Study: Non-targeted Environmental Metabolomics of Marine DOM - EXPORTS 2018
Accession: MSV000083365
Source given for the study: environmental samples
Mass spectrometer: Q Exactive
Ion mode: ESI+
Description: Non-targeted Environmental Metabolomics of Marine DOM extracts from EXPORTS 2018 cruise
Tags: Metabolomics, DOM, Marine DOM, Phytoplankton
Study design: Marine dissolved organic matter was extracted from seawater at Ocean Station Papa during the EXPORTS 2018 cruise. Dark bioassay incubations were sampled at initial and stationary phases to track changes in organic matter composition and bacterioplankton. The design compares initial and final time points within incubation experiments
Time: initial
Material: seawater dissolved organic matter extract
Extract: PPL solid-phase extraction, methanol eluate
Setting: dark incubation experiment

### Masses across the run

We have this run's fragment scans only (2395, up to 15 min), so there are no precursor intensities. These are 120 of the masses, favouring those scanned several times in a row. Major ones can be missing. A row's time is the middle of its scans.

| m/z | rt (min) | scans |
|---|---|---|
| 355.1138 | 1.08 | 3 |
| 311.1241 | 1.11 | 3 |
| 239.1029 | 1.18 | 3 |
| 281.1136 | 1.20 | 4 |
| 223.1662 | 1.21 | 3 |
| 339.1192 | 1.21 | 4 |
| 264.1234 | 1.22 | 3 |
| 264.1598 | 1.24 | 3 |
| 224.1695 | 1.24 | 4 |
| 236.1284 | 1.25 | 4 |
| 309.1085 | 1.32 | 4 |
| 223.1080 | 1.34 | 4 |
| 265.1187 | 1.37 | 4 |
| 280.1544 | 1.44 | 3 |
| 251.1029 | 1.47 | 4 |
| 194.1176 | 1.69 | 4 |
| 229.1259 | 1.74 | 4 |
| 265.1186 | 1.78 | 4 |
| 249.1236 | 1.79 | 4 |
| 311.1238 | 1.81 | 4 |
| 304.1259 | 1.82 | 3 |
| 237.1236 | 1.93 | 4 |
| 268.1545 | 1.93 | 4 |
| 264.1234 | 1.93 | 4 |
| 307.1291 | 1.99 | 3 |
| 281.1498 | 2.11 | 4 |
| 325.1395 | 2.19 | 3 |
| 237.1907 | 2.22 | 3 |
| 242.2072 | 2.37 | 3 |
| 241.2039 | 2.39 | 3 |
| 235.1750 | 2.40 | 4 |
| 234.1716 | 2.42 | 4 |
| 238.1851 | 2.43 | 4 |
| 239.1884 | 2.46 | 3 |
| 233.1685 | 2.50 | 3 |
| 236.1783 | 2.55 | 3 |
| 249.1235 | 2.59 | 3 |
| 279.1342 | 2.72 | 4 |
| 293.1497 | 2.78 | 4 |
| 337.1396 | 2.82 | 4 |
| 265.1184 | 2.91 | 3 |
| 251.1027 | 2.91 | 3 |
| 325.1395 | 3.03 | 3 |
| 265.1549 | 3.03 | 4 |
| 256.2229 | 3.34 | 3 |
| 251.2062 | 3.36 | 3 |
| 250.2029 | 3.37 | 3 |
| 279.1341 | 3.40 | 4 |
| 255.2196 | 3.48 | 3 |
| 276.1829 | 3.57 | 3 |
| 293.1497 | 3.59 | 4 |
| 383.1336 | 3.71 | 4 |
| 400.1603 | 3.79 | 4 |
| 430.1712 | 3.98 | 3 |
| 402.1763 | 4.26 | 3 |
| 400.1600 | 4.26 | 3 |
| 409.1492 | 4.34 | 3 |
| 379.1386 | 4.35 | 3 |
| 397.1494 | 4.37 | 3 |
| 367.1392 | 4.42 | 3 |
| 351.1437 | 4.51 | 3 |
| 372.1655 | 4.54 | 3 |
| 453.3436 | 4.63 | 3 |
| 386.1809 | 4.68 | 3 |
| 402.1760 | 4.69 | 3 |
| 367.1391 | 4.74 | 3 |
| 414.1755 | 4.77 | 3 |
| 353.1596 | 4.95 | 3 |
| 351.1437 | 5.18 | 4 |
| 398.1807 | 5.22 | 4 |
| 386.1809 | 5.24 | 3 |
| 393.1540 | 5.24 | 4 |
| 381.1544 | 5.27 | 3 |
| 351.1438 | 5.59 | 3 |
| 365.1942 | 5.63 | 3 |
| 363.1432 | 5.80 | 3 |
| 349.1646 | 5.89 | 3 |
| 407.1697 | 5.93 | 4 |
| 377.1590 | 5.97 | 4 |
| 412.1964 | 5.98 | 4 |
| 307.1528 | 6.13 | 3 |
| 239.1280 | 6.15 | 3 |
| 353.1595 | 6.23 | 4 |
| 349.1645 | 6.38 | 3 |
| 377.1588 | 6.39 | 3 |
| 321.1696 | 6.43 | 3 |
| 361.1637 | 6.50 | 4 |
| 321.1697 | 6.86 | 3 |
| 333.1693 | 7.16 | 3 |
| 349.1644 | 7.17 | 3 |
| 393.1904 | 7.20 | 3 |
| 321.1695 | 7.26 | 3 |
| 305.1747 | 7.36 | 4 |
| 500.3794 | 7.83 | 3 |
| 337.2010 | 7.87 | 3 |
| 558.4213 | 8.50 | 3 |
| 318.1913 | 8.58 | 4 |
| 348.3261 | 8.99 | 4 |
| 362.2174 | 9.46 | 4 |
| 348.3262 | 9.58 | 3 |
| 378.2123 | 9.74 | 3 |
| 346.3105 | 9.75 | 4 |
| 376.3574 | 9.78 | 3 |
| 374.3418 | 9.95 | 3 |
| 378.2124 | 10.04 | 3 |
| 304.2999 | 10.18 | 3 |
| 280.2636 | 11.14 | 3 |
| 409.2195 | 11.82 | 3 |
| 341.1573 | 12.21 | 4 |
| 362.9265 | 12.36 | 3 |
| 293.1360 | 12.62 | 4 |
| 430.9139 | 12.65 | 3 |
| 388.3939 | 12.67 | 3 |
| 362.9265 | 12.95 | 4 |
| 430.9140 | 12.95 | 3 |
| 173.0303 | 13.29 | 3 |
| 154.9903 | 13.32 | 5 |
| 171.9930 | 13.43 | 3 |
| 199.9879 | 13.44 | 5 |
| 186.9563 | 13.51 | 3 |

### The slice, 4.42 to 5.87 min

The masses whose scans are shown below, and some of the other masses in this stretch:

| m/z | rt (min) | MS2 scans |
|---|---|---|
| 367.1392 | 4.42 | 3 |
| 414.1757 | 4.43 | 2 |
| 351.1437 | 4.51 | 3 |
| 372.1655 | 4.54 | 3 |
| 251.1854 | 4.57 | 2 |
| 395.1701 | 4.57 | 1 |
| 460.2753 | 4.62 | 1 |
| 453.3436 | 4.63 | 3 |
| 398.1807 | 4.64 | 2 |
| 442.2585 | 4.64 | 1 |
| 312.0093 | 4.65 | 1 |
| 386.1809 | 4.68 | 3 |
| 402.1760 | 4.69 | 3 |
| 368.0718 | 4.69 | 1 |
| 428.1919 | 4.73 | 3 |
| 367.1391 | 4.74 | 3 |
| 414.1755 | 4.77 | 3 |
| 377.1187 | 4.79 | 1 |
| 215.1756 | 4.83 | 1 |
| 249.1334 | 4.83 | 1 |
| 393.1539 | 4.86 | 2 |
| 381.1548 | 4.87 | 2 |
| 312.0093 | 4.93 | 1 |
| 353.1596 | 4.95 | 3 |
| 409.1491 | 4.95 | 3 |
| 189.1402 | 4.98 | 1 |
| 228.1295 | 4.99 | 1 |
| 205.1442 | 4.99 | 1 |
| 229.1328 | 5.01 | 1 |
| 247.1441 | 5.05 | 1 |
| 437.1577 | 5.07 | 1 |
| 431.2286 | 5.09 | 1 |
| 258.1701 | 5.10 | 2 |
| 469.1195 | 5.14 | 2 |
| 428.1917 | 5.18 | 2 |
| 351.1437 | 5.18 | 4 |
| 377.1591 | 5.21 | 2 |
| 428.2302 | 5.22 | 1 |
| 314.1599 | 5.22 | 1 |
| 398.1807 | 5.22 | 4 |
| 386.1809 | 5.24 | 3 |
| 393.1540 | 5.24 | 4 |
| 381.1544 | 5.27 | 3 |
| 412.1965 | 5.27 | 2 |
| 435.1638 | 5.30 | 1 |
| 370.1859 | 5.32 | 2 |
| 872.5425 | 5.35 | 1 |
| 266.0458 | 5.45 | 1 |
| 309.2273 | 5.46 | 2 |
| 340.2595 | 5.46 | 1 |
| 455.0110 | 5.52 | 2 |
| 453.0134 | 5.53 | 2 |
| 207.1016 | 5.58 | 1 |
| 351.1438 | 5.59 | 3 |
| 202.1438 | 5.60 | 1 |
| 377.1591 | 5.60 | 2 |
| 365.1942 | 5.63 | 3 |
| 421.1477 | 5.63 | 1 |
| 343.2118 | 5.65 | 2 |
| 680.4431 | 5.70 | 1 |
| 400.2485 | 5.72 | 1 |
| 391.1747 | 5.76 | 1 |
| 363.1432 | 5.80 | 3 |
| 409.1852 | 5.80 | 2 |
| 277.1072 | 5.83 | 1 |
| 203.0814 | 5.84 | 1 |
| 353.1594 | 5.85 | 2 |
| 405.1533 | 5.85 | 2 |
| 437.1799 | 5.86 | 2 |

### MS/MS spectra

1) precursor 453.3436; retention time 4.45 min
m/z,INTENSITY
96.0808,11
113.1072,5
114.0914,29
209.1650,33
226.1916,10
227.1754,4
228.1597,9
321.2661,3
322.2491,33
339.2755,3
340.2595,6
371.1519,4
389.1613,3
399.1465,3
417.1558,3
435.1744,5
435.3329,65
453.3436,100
Composition C24H45N4O4+; not identified further.
Assigned peaks:
- 453.3436 = C24H45N4O4+ precursor
- 435.3329 = C24H43N4O3+
- 340.2595 = C18H34N3O3+
- 339.2755 = C18H35N4O2+
- 322.2491 = C18H32N3O2+
- 228.1597 = C12H22NO3+
- 227.1754 = C12H23N2O2+
- 226.1916 = C12H24N3O+
- 209.1650 = C12H21N2O+
- 114.0914 = C6H12NO+
- 113.1072 = C6H13N2+
- 96.0808 = C6H10N+

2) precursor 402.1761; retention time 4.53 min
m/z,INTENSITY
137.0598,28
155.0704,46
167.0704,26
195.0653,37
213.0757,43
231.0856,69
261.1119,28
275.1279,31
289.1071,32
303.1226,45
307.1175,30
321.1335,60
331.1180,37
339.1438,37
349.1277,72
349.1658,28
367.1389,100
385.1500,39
Ion C18H28NO9+, likely [M+NH4]+ of C18H24O9; structure open.
Assigned peaks:
- 385.1500 = C18H25O9+
- 367.1389 = C18H23O8+
- 349.1277 = C18H21O7+
- 339.1438 = C17H23O7+
- 331.1180 = C18H19O6+
- 321.1335 = C17H21O6+
- 307.1175 = C16H19O6+
- 303.1226 = C17H19O5+
- 289.1071 = C16H17O5+
- 275.1279 = C16H19O4+
- 261.1119 = C15H17O4+
- 231.0856 = C10H15O6+
- 213.0757 = C10H13O5+
- 195.0653 = C10H11O4+
- 167.0704 = C9H11O3+
- 155.0704 = C8H11O3+
- 137.0598 = C8H9O2+

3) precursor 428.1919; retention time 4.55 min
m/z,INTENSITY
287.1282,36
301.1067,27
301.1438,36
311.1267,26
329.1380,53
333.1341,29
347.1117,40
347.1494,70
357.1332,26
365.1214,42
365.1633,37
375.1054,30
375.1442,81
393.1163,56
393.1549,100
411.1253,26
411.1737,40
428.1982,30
Ion C20H30NO9+, likely [M+NH4]+ of C20H26O9; structure open.
Assigned peaks:
- 393.1549 = C20H25O8+
- 375.1442 = C20H23O7+
- 357.1332 = C20H21O6+
- 347.1494 = C19H23O6+
- 347.1117 = C18H19O7+
- 333.1341 = C18H21O6+
- 329.1380 = C19H21O5+
- 301.1438 = C18H21O4+
- 301.1067 = C17H17O5+
- 287.1282 = C17H19O4+

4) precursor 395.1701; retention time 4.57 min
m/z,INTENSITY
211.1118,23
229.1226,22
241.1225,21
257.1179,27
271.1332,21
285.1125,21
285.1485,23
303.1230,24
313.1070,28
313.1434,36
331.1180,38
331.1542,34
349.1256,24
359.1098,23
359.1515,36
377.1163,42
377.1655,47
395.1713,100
Ion C20H27O8+, likely [M+H]+ of C20H26O8; structure open.
Assigned peaks:
- 395.1713 = C20H27O8+ precursor
- 331.1542 = C19H23O5+
- 331.1180 = C18H19O6+
- 313.1434 = C19H21O4+
- 313.1070 = C18H17O5+
- 303.1230 = C17H19O5+
- 285.1485 = C18H21O3+
- 285.1125 = C17H17O4+
- 271.1332 = C17H19O3+
- 257.1179 = C16H17O3+
- 241.1225 = C16H17O2+
- 229.1226 = C15H17O2+
- 211.1118 = C15H15O+

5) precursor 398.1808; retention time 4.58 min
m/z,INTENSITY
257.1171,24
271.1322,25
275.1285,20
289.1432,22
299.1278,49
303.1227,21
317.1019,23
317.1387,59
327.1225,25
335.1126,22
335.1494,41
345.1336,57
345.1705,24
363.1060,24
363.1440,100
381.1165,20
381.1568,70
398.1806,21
Ion C19H28NO8+, likely [M+NH4]+ of C19H24O8; structure open.
Assigned peaks:
- 398.1806 = C19H28NO8+ precursor
- 363.1440 = C19H23O7+
- 345.1336 = C19H21O6+
- 335.1494 = C18H23O6+
- 335.1126 = C17H19O7+
- 327.1225 = C19H19O5+
- 317.1387 = C18H21O5+
- 317.1019 = C17H17O6+
- 303.1227 = C17H19O5+
- 299.1278 = C18H19O4+
- 289.1432 = C17H21O4+
- 275.1285 = C16H19O4+
- 271.1322 = C17H19O3+
- 257.1171 = C16H17O3+

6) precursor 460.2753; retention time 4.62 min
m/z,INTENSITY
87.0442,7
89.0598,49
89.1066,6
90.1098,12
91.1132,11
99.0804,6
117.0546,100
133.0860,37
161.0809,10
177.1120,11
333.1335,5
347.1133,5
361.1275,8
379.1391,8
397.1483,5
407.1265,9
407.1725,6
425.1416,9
Ion C19H42NO11+, likely [M+NH4]+ of C19H38O11; structure open.
Assigned peaks:
- 177.1120 = C8H17O4+
- 161.0809 = C7H13O4+
- 133.0860 = C6H13O3+
- 117.0546 = C5H9O3+
- 99.0804 = C6H11O+
- 89.0598 = C4H9O2+
- 87.0442 = C4H7O2+
Possible structures for C19H38O11 [M+NH4]+ (probability):
- COC(=O)COCCOCCOCCOCCOCCOCCOCCOCCO (23%)
- O=C(O)CCOCCOCCOCCOCCOCCOCCOCCOCCO (7%)
- other (70%)

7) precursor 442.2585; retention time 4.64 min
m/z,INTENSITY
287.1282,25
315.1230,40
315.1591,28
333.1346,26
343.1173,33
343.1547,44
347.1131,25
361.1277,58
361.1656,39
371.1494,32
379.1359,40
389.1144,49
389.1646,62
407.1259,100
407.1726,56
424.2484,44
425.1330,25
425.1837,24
Neutral losses: H2O to 424.2484.

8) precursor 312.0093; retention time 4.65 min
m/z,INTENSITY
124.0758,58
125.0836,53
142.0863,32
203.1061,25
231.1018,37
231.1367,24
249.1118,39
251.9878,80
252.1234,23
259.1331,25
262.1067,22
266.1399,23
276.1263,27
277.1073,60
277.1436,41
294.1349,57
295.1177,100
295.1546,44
Neutral losses: C2H4O2 to 251.9878.

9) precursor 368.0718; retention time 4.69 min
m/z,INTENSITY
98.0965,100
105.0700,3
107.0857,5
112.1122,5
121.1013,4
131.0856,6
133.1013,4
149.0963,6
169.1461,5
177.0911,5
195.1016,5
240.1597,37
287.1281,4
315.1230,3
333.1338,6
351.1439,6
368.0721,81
Small ions: 149.0963 C10H13O+, 131.0856 C10H11+, 107.0857 C8H11+, 98.0965 C6H12N+.

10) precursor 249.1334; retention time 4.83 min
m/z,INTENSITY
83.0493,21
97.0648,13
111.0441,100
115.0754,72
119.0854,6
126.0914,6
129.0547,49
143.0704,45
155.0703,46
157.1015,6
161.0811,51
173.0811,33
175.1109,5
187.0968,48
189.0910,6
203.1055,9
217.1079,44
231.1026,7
Ion C11H21O6+, likely [M+H]+ of C11H20O6; structure open.
Assigned peaks:
- 217.1079 = C10H17O5+
- 187.0968 = C9H15O4+
- 173.0811 = C8H13O4+
- 161.0811 = C7H13O4+
- 155.0703 = C8H11O3+
- 143.0704 = C7H11O3+
- 129.0547 = C6H9O3+
- 119.0854 = C9H11+
- 115.0754 = C6H11O2+
- 111.0441 = C6H7O2+
- 97.0648 = C6H9O+
- 83.0493 = C5H7O+
Possible structures for C11H20O6 [M+H]+ (probability):
- 6-O-[2-(2-hydroxyethoxy)ethyl] 1-O-methyl hexanedioate, COC(=O)CCCCC(=O)OCCOCCO (in silico) (13%)
- O=C(O)CCCCCC(=O)OCCOCCO (in silico) (4%)
- other (83%)

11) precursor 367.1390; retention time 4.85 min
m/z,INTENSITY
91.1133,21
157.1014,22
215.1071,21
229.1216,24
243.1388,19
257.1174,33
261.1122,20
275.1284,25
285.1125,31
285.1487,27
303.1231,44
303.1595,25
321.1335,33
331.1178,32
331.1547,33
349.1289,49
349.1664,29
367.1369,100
This mass peaks at the same time as that of scan 2, and together they fit one molecule, C18H24O9, as [M+NH4]+ there and [M+H-H2O]+ here. The ion is then C18H23O8+.
Assigned peaks:
- 367.1369 = C18H23O8+ precursor
- 349.1289 = C18H21O7+
- 331.1178 = C18H19O6+
- 321.1335 = C17H21O6+
- 303.1231 = C17H19O5+
- 285.1125 = C17H17O4+
- 275.1284 = C16H19O4+
- 261.1122 = C15H17O4+
- 257.1174 = C16H17O3+
- 243.1388 = C16H19O2+
- 229.1216 = C15H17O2+
- 215.1071 = C14H15O2+
- 157.1014 = C12H13+

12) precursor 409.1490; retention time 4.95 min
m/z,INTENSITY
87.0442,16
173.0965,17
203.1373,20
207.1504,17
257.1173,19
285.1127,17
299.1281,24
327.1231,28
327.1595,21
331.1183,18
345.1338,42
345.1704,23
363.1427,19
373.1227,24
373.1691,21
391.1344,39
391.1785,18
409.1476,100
Ion C20H25O9+, likely [M+H]+ of C20H24O9; structure open.
Assigned peaks:
- 409.1476 = C20H25O9+ precursor
- 345.1338 = C19H21O6+
- 331.1183 = C18H19O6+
- 327.1231 = C19H19O5+
- 299.1281 = C18H19O4+
- 285.1127 = C17H17O4+
- 257.1173 = C16H17O3+
- 173.0965 = C12H13O+
- 87.0442 = C4H7O2+

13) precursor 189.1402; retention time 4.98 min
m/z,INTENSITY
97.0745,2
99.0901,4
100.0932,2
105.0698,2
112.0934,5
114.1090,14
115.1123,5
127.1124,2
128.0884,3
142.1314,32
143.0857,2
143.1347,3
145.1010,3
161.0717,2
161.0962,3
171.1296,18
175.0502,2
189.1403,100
Neutral losses: H2O to 171.1296, C2H5NO2 to 114.1090. Small ions: 145.1010 C11H13+, 143.0857 C11H11+, 105.0698 C8H9+.

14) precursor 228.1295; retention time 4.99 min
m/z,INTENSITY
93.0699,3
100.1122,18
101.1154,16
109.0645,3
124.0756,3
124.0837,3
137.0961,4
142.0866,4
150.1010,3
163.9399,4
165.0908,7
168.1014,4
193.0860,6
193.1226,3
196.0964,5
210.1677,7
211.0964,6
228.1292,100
Unknown.

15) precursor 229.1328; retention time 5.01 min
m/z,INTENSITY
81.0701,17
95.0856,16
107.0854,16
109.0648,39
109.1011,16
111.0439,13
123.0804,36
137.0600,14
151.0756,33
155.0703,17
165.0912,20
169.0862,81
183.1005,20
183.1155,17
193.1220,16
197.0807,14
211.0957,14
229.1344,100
Small ions: 169.0862 C9H13O3+, 109.1011 C8H13+, 109.0648 C7H9O+, 107.0854 C8H11+, 95.0856 C7H11+, 81.0701 C6H9+.

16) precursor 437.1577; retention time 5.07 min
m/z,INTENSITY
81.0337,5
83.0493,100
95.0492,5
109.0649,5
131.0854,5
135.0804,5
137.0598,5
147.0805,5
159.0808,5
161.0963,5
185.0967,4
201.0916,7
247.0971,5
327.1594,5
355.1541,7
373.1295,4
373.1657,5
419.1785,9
Ion formula probably C20H30KO8+.
Assigned peaks:
- 327.1594 = C20H23O4+
- 247.0971 = C14H15O4+
- 201.0916 = C13H13O2+
- 185.0967 = C13H13O+
- 161.0963 = C11H13O+
- 159.0808 = C11H11O+
- 147.0805 = C10H11O+
- 137.0598 = C8H9O2+
- 135.0804 = C9H11O+
- 131.0854 = C10H11+
- 109.0649 = C7H9O+
- 95.0492 = C6H7O+
- 83.0493 = C5H7O+
- 81.0337 = C5H5O+

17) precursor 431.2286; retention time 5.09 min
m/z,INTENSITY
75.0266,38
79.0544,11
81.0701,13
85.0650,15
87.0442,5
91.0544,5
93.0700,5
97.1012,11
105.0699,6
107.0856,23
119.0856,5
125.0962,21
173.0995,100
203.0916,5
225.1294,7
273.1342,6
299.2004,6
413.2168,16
Ion formula probably C22H31N4O5+. Possibly formed in the source.

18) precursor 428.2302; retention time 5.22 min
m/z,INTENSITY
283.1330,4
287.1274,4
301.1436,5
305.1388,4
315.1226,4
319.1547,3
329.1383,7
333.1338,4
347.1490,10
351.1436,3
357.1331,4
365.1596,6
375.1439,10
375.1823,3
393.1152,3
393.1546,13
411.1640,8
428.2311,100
Not annotated.

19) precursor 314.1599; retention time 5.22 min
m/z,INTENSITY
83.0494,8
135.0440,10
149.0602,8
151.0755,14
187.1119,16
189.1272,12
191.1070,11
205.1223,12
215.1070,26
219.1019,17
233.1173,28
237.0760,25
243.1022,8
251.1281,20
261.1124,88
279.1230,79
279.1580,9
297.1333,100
Ion C15H24NO6+, likely [M+NH4]+ of C15H20O6; structure open.
Assigned peaks:
- 297.1333 = C15H21O6+
- 279.1230 = C15H19O5+
- 261.1124 = C15H17O4+
- 251.1281 = C14H19O4+
- 243.1022 = C15H15O3+
- 237.0760 = C12H13O5+
- 233.1173 = C14H17O3+
- 219.1019 = C13H15O3+
- 215.1070 = C14H15O2+
- 205.1223 = C13H17O2+
- 191.1070 = C12H15O2+
- 189.1272 = C13H17O+
- 187.1119 = C13H15O+
- 151.0755 = C9H11O2+
- 149.0602 = C9H9O2+
- 135.0440 = C8H7O2+
- 83.0494 = C5H7O+

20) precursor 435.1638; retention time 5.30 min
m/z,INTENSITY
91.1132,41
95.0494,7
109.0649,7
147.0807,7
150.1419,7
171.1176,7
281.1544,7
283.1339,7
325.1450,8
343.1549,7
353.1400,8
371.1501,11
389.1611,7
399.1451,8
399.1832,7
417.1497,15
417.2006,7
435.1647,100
Ion formula probably C22H27O9+. A better scan would help confirm this.
Assigned peaks:
- 435.1647 = C22H27O9+ precursor
- 399.1451 = C22H23O7+
- 371.1501 = C21H23O6+
- 343.1549 = C20H23O5+
- 283.1339 = C18H19O3+
- 281.1544 = C19H21O2+
- 171.1176 = C13H15+
- 147.0807 = C10H11O+
- 109.0649 = C7H9O+
- 95.0494 = C6H7O+

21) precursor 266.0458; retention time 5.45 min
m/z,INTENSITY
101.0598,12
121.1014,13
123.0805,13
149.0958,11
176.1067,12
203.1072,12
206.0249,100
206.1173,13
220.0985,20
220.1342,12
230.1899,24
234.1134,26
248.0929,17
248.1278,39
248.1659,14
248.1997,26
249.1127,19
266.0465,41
Neutral losses: C2H4O2 to 206.0249. Small ions: 101.0598 C5H9O2+.

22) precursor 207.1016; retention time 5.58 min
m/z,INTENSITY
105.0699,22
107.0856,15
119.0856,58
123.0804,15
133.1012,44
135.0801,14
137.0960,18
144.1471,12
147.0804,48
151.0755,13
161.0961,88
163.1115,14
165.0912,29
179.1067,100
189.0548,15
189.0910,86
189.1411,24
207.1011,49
Composition C12H15O3+; not identified further.
Assigned peaks:
- 207.1011 = C12H15O3+ precursor
- 189.0910 = C12H13O2+
- 179.1067 = C11H15O2+
- 165.0912 = C10H13O2+
- 163.1115 = C11H15O+
- 161.0961 = C11H13O+
- 151.0755 = C9H11O2+
- 147.0804 = C10H11O+
- 137.0960 = C9H13O+
- 135.0801 = C9H11O+
- 133.1012 = C10H13+
- 119.0856 = C9H11+
- 107.0856 = C8H11+
- 105.0699 = C8H9+

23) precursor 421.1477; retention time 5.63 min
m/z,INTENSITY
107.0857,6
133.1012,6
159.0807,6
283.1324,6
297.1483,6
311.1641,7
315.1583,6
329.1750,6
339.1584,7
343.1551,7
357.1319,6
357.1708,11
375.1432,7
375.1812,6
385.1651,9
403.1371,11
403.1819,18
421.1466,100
Ion formula probably C19H26NaO9+. This ion alone may not settle the call.
Assigned peaks:
- 421.1466 = C19H26NaO9+ precursor
- 403.1371 = C19H24NaO8+
- 357.1319 = C18H22NaO6+
- 283.1324 = C18H19O3+
- 159.0807 = C11H11O+
- 133.1012 = C10H13+
- 107.0857 = C8H11+

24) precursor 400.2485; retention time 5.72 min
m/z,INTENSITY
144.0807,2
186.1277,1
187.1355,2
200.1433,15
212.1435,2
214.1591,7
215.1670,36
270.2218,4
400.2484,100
Ion formula probably C24H34NO4+.
Assigned peaks:
- 400.2484 = C24H34NO4+ precursor
- 270.2218 = C19H28N+
- 215.1670 = C15H21N+•
- 214.1591 = C15H20N+
- 212.1435 = C15H18N+
- 200.1433 = C14H18N+
- 144.0807 = C10H10N+

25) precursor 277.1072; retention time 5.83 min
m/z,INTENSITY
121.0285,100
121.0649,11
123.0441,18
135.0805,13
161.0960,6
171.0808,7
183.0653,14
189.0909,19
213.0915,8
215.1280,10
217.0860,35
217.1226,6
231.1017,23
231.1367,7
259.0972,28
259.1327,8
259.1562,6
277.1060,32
Composition C15H17O5+; not identified further.
Assigned peaks:
- 277.1060 = C15H17O5+ precursor
- 259.0972 = C15H15O4+
- 231.1017 = C14H15O3+
- 217.0860 = C13H13O3+
- 213.0915 = C14H13O2+
- 189.0909 = C12H13O2+
- 183.0653 = C9H11O4+
- 171.0808 = C12H11O+
- 161.0960 = C11H13O+
- 135.0805 = C9H11O+
- 123.0441 = C7H7O2+
- 121.0649 = C8H9O+
- 121.0285 = C7H5O2+

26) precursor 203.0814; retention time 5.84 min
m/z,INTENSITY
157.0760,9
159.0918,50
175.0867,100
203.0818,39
Ion C11H11N2O2+, likely [M+H]+ of C11H10N2O2; structure open.
Assigned peaks:
- 203.0818 = C11H11N2O2+ precursor
- 175.0867 = C10H11N2O+
- 159.0918 = C10H11N2+
- 157.0760 = C10H9N2+
Possible structures for C11H10N2O2 [M+H]+ (probability):
- 6,7-dimethylquinoxaline-2-carboxylic acid, Cc1cc2ncc(C(=O)O)nc2cc1C (29%)
- other (71%)

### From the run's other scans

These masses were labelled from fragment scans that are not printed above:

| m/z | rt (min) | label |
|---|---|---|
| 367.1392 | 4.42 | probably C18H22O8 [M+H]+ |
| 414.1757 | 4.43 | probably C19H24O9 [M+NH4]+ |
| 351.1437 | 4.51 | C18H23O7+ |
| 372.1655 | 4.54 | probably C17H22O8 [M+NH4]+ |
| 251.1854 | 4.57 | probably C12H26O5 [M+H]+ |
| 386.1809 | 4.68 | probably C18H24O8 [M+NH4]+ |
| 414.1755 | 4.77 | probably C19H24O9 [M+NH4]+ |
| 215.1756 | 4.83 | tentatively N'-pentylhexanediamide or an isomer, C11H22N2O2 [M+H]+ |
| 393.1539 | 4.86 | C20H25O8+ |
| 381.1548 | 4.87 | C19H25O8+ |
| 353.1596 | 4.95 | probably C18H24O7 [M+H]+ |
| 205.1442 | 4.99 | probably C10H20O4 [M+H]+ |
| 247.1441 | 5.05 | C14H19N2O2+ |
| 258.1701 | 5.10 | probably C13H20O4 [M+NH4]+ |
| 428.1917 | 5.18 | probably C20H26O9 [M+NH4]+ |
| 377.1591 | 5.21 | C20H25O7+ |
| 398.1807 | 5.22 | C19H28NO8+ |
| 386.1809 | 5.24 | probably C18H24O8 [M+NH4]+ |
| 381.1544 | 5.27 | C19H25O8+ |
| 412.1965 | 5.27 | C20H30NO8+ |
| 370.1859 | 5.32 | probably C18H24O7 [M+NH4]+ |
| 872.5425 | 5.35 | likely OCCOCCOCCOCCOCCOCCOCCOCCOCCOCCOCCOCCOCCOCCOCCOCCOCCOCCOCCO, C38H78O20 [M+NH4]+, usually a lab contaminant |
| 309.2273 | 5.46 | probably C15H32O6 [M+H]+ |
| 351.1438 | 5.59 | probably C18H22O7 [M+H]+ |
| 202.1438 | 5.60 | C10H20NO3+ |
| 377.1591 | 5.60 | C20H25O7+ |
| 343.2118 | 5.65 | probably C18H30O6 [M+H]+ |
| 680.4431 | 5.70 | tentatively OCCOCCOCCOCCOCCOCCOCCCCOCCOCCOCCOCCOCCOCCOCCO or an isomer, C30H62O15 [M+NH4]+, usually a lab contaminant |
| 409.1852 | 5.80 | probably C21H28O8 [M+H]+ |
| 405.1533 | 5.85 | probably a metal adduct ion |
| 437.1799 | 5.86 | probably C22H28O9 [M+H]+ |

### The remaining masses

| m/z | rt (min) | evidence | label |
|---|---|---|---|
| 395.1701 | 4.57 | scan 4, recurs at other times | probably C20H26O8 [M+H]+ (perhaps background, or a peak's tail) |
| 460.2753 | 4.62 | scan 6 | probably C19H38O11 [M+NH4]+, in a PEG-type series, so probably a contaminant |
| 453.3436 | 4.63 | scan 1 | C24H45N4O4+ |
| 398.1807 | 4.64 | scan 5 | probably C19H24O8 [M+NH4]+ |
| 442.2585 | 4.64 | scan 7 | not assigned |
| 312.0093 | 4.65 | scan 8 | not assigned |
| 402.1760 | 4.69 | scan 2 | probably C18H24O9 [M+NH4]+ |
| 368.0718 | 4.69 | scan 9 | not assigned |
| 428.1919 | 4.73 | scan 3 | probably C20H26O9 [M+NH4]+ |
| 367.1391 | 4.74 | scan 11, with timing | probably [M+H-H2O]+ of the molecule that gives 402.1760 (C18H24O9) |
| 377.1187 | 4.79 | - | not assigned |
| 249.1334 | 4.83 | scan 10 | probably C11H20O6 [M+H]+ |
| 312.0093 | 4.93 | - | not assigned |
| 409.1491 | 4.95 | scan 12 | probably C20H24O9 [M+H]+ |
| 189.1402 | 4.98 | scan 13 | not assigned |
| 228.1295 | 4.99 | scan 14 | not assigned |
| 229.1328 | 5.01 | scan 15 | not assigned |
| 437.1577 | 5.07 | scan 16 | tentatively C20H30KO8+ |
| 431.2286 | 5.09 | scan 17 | tentatively C22H31N4O5+ |
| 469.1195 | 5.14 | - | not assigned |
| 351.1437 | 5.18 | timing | probably [M+H-H2O]+ of the molecule that gives 386.1809 (C18H24O8) |
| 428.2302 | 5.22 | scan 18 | not assigned |
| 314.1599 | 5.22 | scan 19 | probably C15H20O6 [M+NH4]+ |
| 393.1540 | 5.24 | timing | probably [M+H-H2O]+ of the molecule that gives 428.1917 (C20H26O9) |
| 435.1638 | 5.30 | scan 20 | tentatively C22H27O9+ |
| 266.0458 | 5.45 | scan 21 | not assigned |
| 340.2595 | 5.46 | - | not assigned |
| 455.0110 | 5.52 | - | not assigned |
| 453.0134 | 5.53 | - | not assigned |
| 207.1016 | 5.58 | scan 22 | C12H15O3+ |
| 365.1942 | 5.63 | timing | probably [M+Na]+ of the molecule that gives 343.2118 (C18H30O6) |
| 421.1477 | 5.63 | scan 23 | tentatively C19H26NaO9+ |
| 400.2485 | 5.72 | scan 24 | tentatively C24H34NO4+ |
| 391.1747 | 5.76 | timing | probably [M+H-H2O]+ of the molecule that gives 409.1852 (C21H28O8) |
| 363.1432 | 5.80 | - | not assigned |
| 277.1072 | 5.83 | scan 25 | C15H17O5+ |
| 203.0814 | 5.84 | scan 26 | probably C11H10N2O2 [M+H]+ |
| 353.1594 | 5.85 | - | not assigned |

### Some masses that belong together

- At 4.69 min, 2 masses probably come from one molecule, C18H24O9: 402.1760 [M+NH4]+ and 367.1391 [M+H-H2O]+.
- At 5.18 min, 2 masses probably come from one molecule, C20H26O9: 428.1917 [M+NH4]+ and 393.1540 [M+H-H2O]+.
- At 5.24 min, 2 masses probably come from one molecule, C18H24O8: 386.1809 [M+NH4]+ and 351.1437 [M+H-H2O]+.
- At 5.65 min, 2 masses probably come from one molecule, C18H30O6: 343.2118 [M+H]+ and 365.1942 [M+Na]+.
- At 5.80 min, 2 masses probably come from one molecule, C21H28O8: 409.1852 [M+H]+ and 391.1747 [M+H-H2O]+.